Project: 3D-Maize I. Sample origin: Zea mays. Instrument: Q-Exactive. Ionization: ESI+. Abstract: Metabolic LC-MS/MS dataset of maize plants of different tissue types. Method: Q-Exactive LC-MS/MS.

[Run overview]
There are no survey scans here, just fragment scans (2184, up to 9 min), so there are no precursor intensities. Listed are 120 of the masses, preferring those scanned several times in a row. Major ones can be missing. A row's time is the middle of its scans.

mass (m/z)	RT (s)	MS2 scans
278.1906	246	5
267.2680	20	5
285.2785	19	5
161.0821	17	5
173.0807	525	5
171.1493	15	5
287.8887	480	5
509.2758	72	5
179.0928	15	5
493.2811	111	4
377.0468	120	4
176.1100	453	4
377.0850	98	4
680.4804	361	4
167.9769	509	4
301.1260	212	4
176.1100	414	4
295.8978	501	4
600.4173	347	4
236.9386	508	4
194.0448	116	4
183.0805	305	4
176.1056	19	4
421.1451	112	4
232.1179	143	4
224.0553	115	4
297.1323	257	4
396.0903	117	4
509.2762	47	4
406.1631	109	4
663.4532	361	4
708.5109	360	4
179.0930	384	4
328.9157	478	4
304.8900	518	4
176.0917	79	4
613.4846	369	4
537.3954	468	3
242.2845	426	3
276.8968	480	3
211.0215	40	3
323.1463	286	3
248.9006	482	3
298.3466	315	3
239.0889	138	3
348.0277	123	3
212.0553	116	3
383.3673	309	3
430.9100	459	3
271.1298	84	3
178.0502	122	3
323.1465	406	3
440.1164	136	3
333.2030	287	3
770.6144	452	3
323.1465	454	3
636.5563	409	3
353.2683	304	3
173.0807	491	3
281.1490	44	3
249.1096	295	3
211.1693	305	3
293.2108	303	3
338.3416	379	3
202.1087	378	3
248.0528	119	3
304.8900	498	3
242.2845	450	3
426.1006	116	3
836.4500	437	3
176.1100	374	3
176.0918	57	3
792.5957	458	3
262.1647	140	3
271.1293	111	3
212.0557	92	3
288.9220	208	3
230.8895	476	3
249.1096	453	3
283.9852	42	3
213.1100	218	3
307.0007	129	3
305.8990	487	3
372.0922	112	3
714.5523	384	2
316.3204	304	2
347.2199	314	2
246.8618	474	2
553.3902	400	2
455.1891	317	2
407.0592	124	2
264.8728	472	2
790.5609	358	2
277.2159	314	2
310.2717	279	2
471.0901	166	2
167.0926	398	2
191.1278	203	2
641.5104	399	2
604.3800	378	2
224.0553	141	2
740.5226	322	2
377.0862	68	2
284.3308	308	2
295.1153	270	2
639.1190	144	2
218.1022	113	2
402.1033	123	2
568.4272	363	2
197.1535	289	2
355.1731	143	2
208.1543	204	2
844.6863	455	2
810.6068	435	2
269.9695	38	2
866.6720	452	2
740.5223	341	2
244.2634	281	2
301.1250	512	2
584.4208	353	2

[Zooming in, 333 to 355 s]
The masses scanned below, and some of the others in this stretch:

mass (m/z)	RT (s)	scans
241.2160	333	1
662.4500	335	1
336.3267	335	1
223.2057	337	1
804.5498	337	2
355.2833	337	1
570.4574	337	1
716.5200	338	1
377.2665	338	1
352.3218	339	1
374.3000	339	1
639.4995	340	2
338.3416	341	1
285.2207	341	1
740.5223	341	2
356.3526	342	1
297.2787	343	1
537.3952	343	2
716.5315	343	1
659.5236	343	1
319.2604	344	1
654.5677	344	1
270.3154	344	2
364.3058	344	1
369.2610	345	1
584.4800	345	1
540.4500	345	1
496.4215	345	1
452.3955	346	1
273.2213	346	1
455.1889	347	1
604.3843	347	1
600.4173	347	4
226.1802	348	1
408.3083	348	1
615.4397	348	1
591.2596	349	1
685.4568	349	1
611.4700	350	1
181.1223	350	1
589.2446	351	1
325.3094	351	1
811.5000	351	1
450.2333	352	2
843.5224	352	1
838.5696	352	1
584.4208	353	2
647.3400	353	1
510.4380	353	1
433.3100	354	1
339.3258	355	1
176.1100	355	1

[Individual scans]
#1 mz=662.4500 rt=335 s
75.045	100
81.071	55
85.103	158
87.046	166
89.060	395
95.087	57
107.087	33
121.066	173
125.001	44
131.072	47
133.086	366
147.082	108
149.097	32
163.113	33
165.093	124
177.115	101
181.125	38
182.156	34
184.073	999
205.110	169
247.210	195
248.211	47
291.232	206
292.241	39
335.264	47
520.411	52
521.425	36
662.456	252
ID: Fragments with one fitting formula: 95.087 C7H11+, 89.060 C4H9O2+, 81.071 C6H9+. Often a marker: 89.060 (polyethylene glycol unit); isomers are possible.

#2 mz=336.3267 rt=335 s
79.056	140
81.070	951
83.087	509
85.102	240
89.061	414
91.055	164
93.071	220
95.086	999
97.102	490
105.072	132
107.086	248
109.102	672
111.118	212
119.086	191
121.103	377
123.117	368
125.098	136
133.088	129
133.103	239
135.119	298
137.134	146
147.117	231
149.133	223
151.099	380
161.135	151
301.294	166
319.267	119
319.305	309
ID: The ion is C22H42NO+. (p = 0.99).
Peak formulas, by exact mass:
81.070 C6H9+
85.102 C6H13+
91.055 C7H7+
95.086 C7H11+
97.102 C7H13+
107.086 C8H11+
109.102 C8H13+
119.086 C9H11+
123.117 C9H15+
147.117 C11H15+
149.133 C11H17+ loss of C11H25NO

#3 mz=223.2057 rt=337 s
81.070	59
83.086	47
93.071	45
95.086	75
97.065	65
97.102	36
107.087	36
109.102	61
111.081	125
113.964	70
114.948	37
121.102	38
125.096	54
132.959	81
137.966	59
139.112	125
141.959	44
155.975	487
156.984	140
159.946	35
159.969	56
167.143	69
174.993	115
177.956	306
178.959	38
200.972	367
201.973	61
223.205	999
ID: Likely formula C15H26O ([M+H]+, ion C15H27O+).

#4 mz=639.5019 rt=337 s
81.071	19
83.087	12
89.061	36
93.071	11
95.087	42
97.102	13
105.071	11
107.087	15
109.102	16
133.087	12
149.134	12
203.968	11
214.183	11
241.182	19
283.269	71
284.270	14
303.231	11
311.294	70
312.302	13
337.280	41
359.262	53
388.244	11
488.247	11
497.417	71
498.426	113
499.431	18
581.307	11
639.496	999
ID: Fragments with one fitting formula: 133.087 C6H13O3+, 109.102 C8H13+.

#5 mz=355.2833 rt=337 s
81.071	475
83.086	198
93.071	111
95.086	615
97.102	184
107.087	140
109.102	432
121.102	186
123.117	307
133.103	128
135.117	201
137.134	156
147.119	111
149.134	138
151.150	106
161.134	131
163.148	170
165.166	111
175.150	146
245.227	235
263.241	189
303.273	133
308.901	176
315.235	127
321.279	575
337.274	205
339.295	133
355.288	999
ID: Tentative: MG 18:2 (C21H38O4, [M+H]+). Class: monoacylglycerol.
Peak formulas, by exact mass:
81.071 C6H9+
83.086 C6H11+
95.086 C7H11+
97.102 C7H13+
109.102 C8H13+
121.102 C9H13+
123.117 C9H15+
135.117 C10H15+
163.148 C12H19+ loss of C9H20O4
245.227 C18H29+
337.274 C21H37O3+ loss of H2O
355.288 precursor

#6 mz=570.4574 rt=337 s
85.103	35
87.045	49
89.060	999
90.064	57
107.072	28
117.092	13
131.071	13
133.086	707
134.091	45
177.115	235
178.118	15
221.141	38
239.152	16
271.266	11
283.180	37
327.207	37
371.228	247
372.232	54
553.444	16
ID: The ion is C29H64NO9+. (p = 0.97).
Peak formulas, by exact mass:
87.045 C4H7O2+
89.060 C4H9O2+
133.086 C6H13O3+
177.115 C11H15NO+•
371.228 C16H35O9+ loss of C13H29N

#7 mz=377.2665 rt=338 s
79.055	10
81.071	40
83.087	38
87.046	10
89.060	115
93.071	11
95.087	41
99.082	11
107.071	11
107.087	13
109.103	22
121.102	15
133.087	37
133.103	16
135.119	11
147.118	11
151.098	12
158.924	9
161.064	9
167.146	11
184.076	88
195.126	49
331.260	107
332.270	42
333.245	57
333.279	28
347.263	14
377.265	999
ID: Elutes with scan 5, and the two masses fit one molecule, C21H38O4, as [M+H]+ there and [M+Na]+ here. Going by this scan only: Precursor loses CO2 to 333.279. Fragments with one fitting formula: 147.118 C11H15+, 133.087 C6H13O3+, 121.102 C9H13+, 107.071 C4H11O3+, 95.087 C7H11+, 93.071 C7H9+, 89.060 C4H9O2+, 79.055 C6H7+. Often a marker: 133.087 (polyethylene glycol unit), 89.060 (polyethylene glycol unit); isomers are possible.

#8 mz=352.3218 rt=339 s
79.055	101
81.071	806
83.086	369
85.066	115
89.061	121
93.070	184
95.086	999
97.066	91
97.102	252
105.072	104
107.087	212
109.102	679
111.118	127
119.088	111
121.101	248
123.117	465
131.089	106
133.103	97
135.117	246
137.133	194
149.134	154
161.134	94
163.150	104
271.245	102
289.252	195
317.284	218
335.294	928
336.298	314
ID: A weak lead: FA 22:3, C22H38O2, [M+NH4]+. (p = 0.54).
Peak formulas, by exact mass:
79.055 C6H7+
81.071 C6H9+
83.086 C6H11+
85.066 C5H9O+
93.070 C7H9+
95.086 C7H11+
97.066 C6H9O+
97.102 C7H13+
109.102 C8H13+
121.101 C9H13+
123.117 C9H15+
135.117 C10H15+
137.133 C10H17+
161.134 C12H17+
289.252 C20H33O+
317.284 C22H37O+ loss of H2O + NH3

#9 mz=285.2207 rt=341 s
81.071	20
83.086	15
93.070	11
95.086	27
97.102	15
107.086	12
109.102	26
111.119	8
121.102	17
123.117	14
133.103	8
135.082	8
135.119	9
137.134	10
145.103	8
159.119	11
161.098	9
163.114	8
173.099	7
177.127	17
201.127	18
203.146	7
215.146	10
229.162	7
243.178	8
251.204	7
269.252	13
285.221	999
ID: The ion is C20H29O+. (p = 0.98).
Peak formulas, by exact mass:
81.071 C6H9+
83.086 C6H11+
93.070 C7H9+ loss of C13H20O
95.086 C7H11+ loss of C13H18O
97.102 C7H13+ loss of C13H16O
107.086 C8H11+ loss of C12H18O
109.102 C8H13+ loss of C12H16O
121.102 C9H13+ loss of C11H16O
123.117 C9H15+ loss of C11H14O
177.127 C12H17O+ loss of C8H12
201.127 C14H17O+ loss of C6H12
285.221 precursor

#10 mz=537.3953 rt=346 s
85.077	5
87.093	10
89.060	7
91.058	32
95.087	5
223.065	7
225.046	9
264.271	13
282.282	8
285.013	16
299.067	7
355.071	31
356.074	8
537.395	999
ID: Tentative composition C35H53O4+. A better scan would help confirm this.

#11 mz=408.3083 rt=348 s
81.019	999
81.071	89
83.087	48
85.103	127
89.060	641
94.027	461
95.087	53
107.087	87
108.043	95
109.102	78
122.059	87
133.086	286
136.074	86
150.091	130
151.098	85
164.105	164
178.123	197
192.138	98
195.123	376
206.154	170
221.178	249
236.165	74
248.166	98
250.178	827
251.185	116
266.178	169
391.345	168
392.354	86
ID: Tentative composition C24H42NO4+. A better scan would help confirm this. (p = 0.66).
Peak formulas, by exact mass:
81.071 C6H9+
83.087 C6H11+
95.087 C7H11+
109.102 C8H13+
150.091 C9H12NO+
178.123 C11H16NO+
192.138 C12H18NO+
206.154 C13H20NO+
221.178 C14H23NO+•
236.165 C14H22NO2+ loss of C10H20O2
248.166 C15H22NO2+ loss of C9H20O2

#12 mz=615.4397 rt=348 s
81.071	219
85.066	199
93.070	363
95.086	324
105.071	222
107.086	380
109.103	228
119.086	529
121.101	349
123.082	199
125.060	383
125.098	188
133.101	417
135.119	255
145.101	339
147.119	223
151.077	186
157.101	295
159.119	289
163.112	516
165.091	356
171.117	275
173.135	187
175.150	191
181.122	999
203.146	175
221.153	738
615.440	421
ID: Tentative composition C41H59O4+. A better scan would help confirm this. (p = 0.86).
Peak formulas, by exact mass:
93.070 C7H9+
95.086 C7H11+
107.086 C8H11+
119.086 C9H11+
121.101 C9H13+
125.060 C7H9O2+
133.101 C10H13+
145.101 C11H13+
157.101 C12H13+
163.112 C11H15O+
165.091 C10H13O2+
171.117 C13H15+
181.122 C11H17O2+
615.440 precursor

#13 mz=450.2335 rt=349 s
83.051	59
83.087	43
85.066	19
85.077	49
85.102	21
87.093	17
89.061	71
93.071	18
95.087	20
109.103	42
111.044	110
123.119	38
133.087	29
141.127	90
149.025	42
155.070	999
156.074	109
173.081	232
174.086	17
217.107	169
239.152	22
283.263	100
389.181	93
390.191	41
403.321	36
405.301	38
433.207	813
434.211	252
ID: [M+NH4]+ of C20H32O10; best candidate, uncertain: 1,4,7,14,17,20-hexaoxacyclohexacosane-8,13,21,26-tetrone, O=C1CCCCC(=O)OCCOCCOC(=O)CCCCC(=O)OCCOCCO1. (p = 0.68). Class: Carboxylic acids and derivatives. A better scan would help confirm this.
Structure candidates for C20H32O10 [M+NH4]+, most likely first:
68% 1,4,7,14,17,20-hexaoxacyclohexacosane-8,13,21,26-tetrone, O=C1CCCCC(=O)OCCOCCOC(=O)CCCCC(=O)OCCOCCO1
32% none of these
Peak formulas, by exact mass:
111.044 C6H7O2+
141.127 C9H17O+
155.070 C8H11O3+
173.081 C8H13O4+
217.107 C10H17O5+
389.181 C18H29O9+ loss of C2H7NO
433.207 C20H33O10+ loss of NH3

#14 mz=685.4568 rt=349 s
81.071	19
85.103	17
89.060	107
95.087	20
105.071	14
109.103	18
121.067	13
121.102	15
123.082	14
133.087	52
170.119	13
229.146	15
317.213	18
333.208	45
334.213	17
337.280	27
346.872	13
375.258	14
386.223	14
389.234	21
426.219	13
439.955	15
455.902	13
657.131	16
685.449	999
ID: Fragments with one fitting formula: 170.119 C9H16NO2+, 123.082 C8H11O+, 121.102 C9H13+, 105.071 C8H9+, 89.060 C4H9O2+, 81.071 C6H9+. Often a marker: 89.060 (polyethylene glycol unit); isomers are possible.

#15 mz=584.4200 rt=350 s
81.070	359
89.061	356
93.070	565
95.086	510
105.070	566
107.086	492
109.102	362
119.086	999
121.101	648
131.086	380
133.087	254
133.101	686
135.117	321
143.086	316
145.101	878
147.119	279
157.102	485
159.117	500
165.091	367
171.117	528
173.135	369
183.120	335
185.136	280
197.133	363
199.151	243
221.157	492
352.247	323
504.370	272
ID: Fragments with one fitting formula: 171.117 C13H15+, 159.117 C12H15+, 157.102 C12H13+, 145.101 C11H13+, 143.086 C11H11+, 135.117 C10H15+, 133.101 C10H13+, 131.086 C10H11+, 121.101 C9H13+, 119.086 C9H11+, 109.102 C8H13+, 107.086 C8H11+, 105.070 C8H9+, 95.086 C7H11+, 93.070 C7H9+, 81.070 C6H9+.

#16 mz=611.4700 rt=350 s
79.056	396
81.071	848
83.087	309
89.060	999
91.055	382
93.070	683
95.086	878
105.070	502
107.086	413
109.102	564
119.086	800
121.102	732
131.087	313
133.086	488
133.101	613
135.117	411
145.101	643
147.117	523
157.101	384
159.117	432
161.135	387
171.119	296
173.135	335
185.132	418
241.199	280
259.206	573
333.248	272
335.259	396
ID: Tentative composition C39H63O5+. A better scan would help confirm this. (p = 0.86).
Peak formulas, by exact mass:
81.071 C6H9+
91.055 C7H7+
93.070 C7H9+
95.086 C7H11+
105.070 C8H9+
107.086 C8H11+
109.102 C8H13+
119.086 C9H11+
121.102 C9H13+
131.087 C10H11+
133.101 C10H13+
135.117 C10H15+
145.101 C11H13+
147.117 C11H15+
157.101 C12H13+
159.117 C12H15+
185.132 C14H17+
259.206 C18H27O+
335.259 C21H35O3+

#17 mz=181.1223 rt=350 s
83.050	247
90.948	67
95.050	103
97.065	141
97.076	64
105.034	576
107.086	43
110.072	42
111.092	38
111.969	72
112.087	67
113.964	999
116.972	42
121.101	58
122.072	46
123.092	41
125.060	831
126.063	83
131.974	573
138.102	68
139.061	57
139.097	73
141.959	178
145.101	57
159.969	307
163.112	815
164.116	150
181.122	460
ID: Likely formula C11H16O2 ([M+H]+, ion C11H17O2+). Some main peaks are unassigned, so the spectrum may be mixed.

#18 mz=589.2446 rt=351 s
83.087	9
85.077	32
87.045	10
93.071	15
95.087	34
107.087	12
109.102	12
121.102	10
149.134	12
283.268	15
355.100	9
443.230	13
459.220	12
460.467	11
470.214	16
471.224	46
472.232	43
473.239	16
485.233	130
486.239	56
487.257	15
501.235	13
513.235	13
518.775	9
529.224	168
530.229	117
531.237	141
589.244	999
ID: Precursor loses C2H4O2 to 529.224. Fragments with one fitting formula: 121.102 C9H13+, 109.102 C8H13+.

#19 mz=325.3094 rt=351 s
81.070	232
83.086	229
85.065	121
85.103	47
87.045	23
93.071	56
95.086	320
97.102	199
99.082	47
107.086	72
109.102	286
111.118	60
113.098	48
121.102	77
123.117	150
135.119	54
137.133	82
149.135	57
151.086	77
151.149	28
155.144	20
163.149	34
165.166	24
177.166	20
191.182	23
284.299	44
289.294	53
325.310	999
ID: Likely formula C21H40O2 ([M+H]+, ion C21H41O2+). (p = 0.75).
Peak formulas, by exact mass:
81.070 C6H9+
83.086 C6H11+
85.065 C5H9O+
87.045 C4H7O2+
95.086 C7H11+
97.102 C7H13+
107.086 C8H11+
109.102 C8H13+
121.102 C9H13+
123.117 C9H15+
137.133 C10H17+ loss of C11H24O2
151.149 C11H19+ loss of C10H22O2
155.144 C10H19O+ loss of C11H22O
163.149 C12H19+
325.310 precursor

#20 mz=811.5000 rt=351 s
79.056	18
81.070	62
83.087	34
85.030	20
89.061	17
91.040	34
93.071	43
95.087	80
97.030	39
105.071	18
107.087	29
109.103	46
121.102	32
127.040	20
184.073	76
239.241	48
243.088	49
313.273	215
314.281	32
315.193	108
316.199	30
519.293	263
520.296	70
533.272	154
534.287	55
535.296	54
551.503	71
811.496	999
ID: Fragments with one fitting formula: 127.040 C6H7O3+, 121.102 C9H13+, 107.087 C8H11+, 105.071 C8H9+, 89.061 C4H9O2+, 81.070 C6H9+.

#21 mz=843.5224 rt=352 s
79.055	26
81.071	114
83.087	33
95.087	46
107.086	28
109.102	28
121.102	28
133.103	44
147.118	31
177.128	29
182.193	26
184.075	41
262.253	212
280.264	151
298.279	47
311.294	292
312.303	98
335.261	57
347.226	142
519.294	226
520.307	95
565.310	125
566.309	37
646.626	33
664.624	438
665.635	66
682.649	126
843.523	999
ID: Fragments with one fitting formula: 109.102 C8H13+, 107.086 C8H11+.

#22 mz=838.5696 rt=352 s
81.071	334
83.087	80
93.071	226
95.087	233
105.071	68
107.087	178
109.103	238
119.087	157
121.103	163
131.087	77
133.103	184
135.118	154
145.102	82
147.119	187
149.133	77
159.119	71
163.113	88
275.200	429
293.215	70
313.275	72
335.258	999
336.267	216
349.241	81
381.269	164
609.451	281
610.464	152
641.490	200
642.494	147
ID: Fragments with one fitting formula: 149.133 C11H17+, 145.102 C11H13+, 83.087 C6H11+.

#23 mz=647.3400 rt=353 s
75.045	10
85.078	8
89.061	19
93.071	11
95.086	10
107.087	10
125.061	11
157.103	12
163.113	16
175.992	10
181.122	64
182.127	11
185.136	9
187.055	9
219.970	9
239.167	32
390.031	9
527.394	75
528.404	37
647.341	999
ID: Fragments with one fitting formula: 163.113 C11H15O+, 125.061 C7H9O2+, 107.087 C8H11+, 95.086 C7H11+, 93.071 C7H9+, 75.045 C3H7O2+.

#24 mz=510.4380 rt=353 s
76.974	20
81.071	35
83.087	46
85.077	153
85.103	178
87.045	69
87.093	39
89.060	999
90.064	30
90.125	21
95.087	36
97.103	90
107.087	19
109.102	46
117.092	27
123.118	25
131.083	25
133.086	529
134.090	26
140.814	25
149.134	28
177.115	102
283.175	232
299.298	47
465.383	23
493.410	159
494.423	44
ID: Likely formula C27H56O7 ([M+NH4]+, ion C27H60NO7+). (p = 0.96). Class: Organooxygen compounds.
Structure candidates for C27H56O7 [M+NH4]+, most likely first:
50% CCCCCCCCCCCCCCCOCCOCCOCCOCCOCCOCCO
50% none of these
Peak formulas, by exact mass:
83.087 C6H11+
87.045 C4H7O2+
109.102 C8H13+
283.175 C12H27O7+
493.410 C27H57O7+ loss of NH3

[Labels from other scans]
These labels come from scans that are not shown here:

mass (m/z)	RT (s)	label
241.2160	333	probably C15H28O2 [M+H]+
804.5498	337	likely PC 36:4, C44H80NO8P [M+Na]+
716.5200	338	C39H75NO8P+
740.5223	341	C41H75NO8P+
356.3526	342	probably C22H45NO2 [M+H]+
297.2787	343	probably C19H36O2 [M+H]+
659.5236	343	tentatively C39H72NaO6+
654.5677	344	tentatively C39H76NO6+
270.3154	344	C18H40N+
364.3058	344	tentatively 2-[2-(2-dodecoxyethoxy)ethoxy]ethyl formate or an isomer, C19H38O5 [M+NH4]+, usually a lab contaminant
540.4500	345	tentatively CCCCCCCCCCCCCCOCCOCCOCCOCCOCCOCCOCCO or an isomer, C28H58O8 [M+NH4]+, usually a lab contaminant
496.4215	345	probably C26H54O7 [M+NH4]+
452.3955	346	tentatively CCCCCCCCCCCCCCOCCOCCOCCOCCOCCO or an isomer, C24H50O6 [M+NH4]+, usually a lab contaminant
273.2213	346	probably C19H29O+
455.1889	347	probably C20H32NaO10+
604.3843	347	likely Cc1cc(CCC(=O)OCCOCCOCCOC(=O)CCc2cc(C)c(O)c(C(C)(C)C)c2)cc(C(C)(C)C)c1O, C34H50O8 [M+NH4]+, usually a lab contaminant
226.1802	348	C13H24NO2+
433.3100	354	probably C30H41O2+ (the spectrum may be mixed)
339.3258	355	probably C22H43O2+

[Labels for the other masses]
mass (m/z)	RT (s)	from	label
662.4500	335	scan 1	unassigned
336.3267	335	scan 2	C22H42NO+
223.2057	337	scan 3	probably C15H26O [M+H]+
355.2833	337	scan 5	tentatively MG 18:2 or an isomer, C21H38O4 [M+H]+
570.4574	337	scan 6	C29H64NO9+
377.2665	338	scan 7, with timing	probably [M+Na]+ of the molecule that gives 355.2833 (tentatively MG 18:2 or an isomer)
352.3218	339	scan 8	tentatively FA 22:3, C22H38O2 [M+NH4]+
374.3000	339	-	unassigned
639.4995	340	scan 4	unassigned
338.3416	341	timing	probably [M+H-H2O]+ of the molecule that gives 356.3526 (C22H45NO2)
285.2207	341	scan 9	C20H29O+
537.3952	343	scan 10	tentatively C35H53O4+
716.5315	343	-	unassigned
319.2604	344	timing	probably [M+Na]+ of the molecule that gives 297.2787 (C19H36O2)
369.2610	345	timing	probably [M+Na]+ of the molecule that gives 364.3058 (tentatively 2-[2-(2-dodecoxyethoxy)ethoxy]ethyl formate or an isomer), usually a lab contaminant
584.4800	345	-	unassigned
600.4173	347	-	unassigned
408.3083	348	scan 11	tentatively C24H42NO4+
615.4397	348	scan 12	tentatively C41H59O4+
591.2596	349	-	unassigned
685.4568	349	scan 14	unassigned
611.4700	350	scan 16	tentatively C39H63O5+
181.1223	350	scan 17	probably C11H16O2 [M+H]+ (the spectrum may be mixed)
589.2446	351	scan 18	unassigned
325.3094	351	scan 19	probably C21H40O2 [M+H]+
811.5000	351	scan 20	unassigned
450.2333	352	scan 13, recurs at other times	tentatively 1,4,7,14,17,20-hexaoxacyclohexacosane-8,13,21,26-tetrone, C20H32O10 [M+NH4]+, usually a lab contaminant (perhaps background, or a peak's tail)
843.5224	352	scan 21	unassigned
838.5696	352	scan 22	unassigned
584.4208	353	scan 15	unassigned
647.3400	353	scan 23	unassigned
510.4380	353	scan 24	probably C27H56O7 [M+NH4]+
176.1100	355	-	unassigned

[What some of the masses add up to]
- At 337 s, 2 masses probably come from one molecule, tentatively MG 18:2 or an isomer (C21H38O4): 355.2833 [M+H]+ and 377.2665 [M+Na]+.
- At 342 s, 2 masses probably come from one molecule, C22H45NO2: 356.3526 [M+H]+ and 338.3416 [M+H-H2O]+.
- At 343 s, 2 masses probably come from one molecule, C19H36O2: 297.2787 [M+H]+ and 319.2604 [M+Na]+.
- At 344 s, 2 masses probably come from one molecule, tentatively 2-[2-(2-dodecoxyethoxy)ethoxy]ethyl formate or an isomer (C19H38O5), usually a lab contaminant: 364.3058 [M+NH4]+ and 369.2610 [M+Na]+.